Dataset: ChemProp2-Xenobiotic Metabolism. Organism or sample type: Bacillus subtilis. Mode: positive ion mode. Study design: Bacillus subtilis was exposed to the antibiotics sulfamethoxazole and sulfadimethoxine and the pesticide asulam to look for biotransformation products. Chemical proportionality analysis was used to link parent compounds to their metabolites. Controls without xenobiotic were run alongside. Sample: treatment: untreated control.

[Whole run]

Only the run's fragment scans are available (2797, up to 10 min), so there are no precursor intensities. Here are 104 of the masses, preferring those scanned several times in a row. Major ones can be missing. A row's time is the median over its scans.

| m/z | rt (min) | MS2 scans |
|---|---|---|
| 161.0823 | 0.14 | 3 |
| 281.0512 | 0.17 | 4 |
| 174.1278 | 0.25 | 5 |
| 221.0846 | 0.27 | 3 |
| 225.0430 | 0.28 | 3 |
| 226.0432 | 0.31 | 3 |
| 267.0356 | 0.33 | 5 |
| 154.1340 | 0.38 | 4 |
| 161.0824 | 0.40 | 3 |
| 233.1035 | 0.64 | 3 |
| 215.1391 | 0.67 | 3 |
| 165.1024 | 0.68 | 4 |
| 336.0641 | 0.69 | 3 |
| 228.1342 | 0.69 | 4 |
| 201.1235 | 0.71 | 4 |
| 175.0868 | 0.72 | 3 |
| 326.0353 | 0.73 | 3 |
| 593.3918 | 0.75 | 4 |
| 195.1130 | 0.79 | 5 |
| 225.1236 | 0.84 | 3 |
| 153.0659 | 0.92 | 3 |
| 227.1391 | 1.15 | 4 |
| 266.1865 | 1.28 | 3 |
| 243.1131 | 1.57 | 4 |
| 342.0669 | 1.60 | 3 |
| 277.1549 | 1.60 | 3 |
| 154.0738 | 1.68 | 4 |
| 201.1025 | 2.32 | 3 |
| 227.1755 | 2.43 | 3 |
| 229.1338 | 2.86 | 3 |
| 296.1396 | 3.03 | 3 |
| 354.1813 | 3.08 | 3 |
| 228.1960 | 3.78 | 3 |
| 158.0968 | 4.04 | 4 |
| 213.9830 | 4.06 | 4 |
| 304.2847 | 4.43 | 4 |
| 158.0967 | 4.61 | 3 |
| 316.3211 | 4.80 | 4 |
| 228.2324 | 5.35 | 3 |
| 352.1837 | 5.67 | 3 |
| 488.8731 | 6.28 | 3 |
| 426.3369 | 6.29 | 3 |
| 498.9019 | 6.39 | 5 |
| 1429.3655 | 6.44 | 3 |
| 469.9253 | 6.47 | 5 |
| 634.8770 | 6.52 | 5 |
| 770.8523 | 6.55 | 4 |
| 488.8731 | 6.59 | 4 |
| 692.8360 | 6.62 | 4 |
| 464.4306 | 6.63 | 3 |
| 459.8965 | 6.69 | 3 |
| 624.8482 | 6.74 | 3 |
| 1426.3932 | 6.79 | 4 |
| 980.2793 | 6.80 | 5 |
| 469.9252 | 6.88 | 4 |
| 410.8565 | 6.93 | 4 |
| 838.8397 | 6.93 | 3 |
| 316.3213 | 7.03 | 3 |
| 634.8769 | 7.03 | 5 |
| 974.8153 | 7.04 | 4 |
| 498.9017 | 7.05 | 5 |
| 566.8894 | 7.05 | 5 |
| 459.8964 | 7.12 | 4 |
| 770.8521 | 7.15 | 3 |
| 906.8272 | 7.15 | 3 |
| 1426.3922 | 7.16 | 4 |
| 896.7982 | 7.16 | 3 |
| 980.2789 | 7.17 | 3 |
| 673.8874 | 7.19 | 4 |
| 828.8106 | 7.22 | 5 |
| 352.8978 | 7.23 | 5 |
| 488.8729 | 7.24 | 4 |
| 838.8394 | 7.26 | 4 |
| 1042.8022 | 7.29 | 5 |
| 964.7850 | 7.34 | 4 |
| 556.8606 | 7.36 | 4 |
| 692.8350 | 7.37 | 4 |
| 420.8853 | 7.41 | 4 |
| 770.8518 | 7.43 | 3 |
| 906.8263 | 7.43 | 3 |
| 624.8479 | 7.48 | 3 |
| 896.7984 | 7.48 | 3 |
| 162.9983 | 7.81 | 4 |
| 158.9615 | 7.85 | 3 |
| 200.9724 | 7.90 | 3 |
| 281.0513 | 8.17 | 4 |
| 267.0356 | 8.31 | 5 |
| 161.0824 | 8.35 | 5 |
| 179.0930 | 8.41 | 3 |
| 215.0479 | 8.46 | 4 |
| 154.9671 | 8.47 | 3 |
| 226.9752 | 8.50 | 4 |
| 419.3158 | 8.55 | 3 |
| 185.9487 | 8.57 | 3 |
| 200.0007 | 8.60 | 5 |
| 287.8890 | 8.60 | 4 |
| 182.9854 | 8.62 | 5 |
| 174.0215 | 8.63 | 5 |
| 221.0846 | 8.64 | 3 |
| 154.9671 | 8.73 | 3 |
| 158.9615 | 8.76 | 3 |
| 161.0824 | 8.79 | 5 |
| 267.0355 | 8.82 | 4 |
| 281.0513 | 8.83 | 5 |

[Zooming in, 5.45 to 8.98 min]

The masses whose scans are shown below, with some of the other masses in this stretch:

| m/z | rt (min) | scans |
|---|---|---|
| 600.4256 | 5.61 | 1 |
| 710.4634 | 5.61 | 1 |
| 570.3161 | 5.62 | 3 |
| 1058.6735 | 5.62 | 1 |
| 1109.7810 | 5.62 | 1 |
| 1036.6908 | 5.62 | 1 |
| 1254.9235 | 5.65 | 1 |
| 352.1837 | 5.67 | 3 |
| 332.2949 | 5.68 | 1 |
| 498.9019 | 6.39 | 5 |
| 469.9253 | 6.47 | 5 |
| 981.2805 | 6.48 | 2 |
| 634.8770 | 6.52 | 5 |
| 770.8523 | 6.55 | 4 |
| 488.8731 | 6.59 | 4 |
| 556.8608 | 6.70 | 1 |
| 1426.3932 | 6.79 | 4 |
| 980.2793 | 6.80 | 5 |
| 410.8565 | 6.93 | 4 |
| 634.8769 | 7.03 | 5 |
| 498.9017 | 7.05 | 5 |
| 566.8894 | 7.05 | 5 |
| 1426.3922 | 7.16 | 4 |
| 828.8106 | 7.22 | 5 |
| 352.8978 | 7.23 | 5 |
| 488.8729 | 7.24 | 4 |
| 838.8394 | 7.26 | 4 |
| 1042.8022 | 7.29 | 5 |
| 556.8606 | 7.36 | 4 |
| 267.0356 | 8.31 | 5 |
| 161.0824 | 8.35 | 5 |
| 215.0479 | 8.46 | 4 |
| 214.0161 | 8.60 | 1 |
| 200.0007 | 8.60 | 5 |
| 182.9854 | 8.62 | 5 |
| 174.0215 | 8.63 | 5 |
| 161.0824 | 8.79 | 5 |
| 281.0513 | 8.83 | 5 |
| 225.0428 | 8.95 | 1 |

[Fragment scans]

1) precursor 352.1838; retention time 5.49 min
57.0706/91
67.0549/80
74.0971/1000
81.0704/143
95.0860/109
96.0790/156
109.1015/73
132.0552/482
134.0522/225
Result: Tentative composition C19H27O6+. The selected precursor is its M+1 isotope peak.

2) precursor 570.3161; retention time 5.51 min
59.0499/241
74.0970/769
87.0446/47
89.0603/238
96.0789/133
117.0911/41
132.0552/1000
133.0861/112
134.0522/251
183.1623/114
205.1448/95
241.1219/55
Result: By mass alone: 133.0861 C6H13O3+, 89.0603 C4H9O2+, 74.0970 C4H12N+. Formula: undetermined. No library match.

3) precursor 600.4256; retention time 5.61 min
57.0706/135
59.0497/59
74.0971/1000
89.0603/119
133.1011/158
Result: By mass alone: 133.1011 C10H13+, 89.0603 C4H9O2+, 59.0497 C3H7O+. Formula: undetermined. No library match.

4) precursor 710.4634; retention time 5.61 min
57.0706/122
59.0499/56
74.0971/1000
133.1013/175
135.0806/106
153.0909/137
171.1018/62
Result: By mass alone: 171.1018 C9H15O3+, 135.0806 C9H11O+, 133.1013 C10H13+. Formula: undetermined. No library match.

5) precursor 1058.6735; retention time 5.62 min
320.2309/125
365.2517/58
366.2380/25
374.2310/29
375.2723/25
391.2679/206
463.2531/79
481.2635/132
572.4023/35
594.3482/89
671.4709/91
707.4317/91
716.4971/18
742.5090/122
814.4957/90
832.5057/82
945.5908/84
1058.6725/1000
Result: Ion C53H93N7NaO13+, likely [M+Na]+ of C53H93N7O13; structure open. Estimated probability 0.99. Likely class: Peptidomimetics.
Annotated peaks: 365.2517: C14H33N6O5+; 375.2723: C16H35N6O4+; 1058.6725: C53H93N7NaO13+ precursor

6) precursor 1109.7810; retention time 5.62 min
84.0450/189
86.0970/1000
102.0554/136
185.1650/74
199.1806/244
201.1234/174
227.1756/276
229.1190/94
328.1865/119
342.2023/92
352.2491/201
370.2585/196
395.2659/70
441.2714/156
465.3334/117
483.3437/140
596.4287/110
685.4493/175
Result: Ion C57H105N8O13+, likely [M+NH4]+ of C57H101N7O13; structure open. Estimated probability 0.89. Likely class: Peptidomimetics.
Annotated peaks: 84.0450: C4H6NO+; 86.0970: C5H12N+; 102.0554: C4H8NO2+; 185.1650: C10H21N2O+; 199.1806: C11H23N2O+; 201.1234: C9H17N2O3+; 227.1756: C12H23N2O2+; 229.1190: C10H17N2O4+; 328.1865: C13H24N6O4+•; 342.2023: C16H28N3O5+; 352.2491: C20H34NO4+; 370.2585: C18H34N4O4+•; 483.3437: C26H47N2O6+

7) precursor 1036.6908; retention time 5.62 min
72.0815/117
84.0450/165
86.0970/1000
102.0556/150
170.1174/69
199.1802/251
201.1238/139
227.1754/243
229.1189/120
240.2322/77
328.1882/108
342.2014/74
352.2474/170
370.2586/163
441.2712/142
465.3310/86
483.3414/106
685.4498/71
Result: Comes out with scan 5, and together they fit one molecule, C53H93N7O13, as [M+Na]+ there and [M+H]+ here. That would make the ion C53H94N7O13+.
Annotated peaks: 72.0815: C4H10N+; 84.0450: C4H6NO+; 86.0970: C5H12N+; 102.0556: C4H8NO2+; 170.1174: C9H16NO2+; 199.1802: C11H23N2O+; 201.1238: C9H17N2O3+; 227.1754: C12H23N2O2+; 229.1189: C10H17N2O4+; 240.2322: C15H30NO+

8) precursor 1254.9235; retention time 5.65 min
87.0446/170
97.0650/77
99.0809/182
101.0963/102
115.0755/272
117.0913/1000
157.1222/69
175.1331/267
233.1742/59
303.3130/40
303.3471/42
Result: [M+NH4]+ of C63H128O22, probably CC(O)COC(C)COC(C)COC(C)COC(C)COC(C)COC(C)COC(C)COC(C)COC(C)COC(C)COC(C)COC(C)COC(C)COC(C)COC(C)COC(C)COC(C)COC(C)COC(C)COC(C)CO. Estimated probability 0.77.
Candidates for C63H128O22 [M+NH4]+, with the chance of each: 0.77 CC(O)COC(C)COC(C)COC(C)COC(C)COC(C)COC(C)COC(C)COC(C)COC(C)COC(C)COC(C)COC(C)COC(C)COC(C)COC(C)COC(C)COC(C)COC(C)COC(C)COC(C)CO; 0.23 something else
Annotated peaks: 87.0446: C4H7O2+; 97.0650: C6H9O+; 99.0809: C6H11O+; 101.0963: C6H13O+; 115.0755: C6H11O2+; 117.0913: C6H13O2+; 157.1222: C9H17O2+; 175.1331: C9H19O3+

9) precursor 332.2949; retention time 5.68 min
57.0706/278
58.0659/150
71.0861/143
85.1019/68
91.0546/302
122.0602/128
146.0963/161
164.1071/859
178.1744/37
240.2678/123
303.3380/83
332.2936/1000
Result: By mass alone: 164.1071 C10H14NO+, 146.0963 C10H12N+, 122.0602 C7H8NO+, 91.0546 C7H7+, 71.0861 C5H11+. Formula: undetermined. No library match.

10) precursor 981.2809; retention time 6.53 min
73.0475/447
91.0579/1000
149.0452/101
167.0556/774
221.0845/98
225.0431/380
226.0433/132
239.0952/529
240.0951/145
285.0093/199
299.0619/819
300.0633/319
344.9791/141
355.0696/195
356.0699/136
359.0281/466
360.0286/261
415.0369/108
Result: Likely siloxane background ion. Estimated probability 0.95.

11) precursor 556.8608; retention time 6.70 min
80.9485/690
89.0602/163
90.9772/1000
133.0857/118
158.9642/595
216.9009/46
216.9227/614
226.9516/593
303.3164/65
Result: Likely inorganic or metal-containing ion. Estimated probability 0.80.

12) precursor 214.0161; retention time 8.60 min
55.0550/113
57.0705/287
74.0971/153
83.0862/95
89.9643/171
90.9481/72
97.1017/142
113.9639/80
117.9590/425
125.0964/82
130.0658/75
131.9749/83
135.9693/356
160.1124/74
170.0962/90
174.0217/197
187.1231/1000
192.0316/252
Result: Precursor loses C6H6 to 135.9693. Formula: undetermined. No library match.

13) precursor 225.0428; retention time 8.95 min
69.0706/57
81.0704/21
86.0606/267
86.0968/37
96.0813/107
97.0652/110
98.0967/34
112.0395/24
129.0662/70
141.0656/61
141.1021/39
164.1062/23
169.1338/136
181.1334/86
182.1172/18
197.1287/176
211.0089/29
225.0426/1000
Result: By mass alone: 112.0395 C5H6NO2+, 97.0652 C6H9O+, 86.0606 C4H8NO+, 81.0704 C6H9+. Formula: undetermined. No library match.

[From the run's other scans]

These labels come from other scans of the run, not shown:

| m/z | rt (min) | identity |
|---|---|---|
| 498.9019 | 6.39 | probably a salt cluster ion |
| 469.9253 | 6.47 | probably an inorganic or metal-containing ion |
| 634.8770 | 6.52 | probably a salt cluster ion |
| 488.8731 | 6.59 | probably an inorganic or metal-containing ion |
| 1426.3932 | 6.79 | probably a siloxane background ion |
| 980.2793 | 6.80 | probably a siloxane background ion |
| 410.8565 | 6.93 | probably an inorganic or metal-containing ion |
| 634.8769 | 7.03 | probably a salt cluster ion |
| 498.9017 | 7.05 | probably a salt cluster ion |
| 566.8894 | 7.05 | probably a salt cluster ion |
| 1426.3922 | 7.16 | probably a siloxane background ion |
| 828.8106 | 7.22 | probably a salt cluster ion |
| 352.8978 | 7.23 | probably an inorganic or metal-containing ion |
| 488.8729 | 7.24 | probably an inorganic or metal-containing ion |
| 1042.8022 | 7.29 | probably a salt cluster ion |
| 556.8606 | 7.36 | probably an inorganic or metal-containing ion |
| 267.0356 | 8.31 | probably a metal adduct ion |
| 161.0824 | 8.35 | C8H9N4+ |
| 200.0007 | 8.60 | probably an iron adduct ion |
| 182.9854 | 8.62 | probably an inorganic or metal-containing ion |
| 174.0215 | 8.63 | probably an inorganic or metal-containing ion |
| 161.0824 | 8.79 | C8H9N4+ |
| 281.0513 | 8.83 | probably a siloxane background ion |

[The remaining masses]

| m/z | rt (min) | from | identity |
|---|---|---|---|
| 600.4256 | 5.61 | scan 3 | unknown |
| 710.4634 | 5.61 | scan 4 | unknown |
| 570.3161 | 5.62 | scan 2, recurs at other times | unknown (perhaps background, or a peak's tail) |
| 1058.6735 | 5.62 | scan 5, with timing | probably [M+Na]+ of the molecule that gives 1036.6908 (C53H93N7O13) |
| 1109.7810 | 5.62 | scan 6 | probably C57H101N7O13 [M+NH4]+ |
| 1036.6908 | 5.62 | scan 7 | probably C53H93N7O13 [M+H]+ |
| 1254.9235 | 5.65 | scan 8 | likely CC(O)COC(C)COC(C)COC(C)COC(C)COC(C)COC(C)COC(C)COC(C)COC(C)COC(C)COC(C)COC(C)COC(C)COC(C)COC(C)COC(C)COC(C)COC(C)COC(C)COC(C)CO, C63H128O22 [M+NH4]+, usually a lab contaminant |
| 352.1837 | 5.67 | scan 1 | perhaps an isotope peak of C19H27O6+ |
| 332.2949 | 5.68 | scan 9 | unknown |
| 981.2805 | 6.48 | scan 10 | probably a siloxane background ion |
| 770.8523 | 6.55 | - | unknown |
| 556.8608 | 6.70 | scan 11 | probably an inorganic or metal-containing ion |
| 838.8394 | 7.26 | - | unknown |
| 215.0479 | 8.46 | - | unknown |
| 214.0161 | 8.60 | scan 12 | unknown |
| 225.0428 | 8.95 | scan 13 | unknown |

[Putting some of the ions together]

- At 5.62 min, 2 masses probably come from one molecule, C53H93N7O13: 1036.6908 [M+H]+ and 1058.6735 [M+Na]+.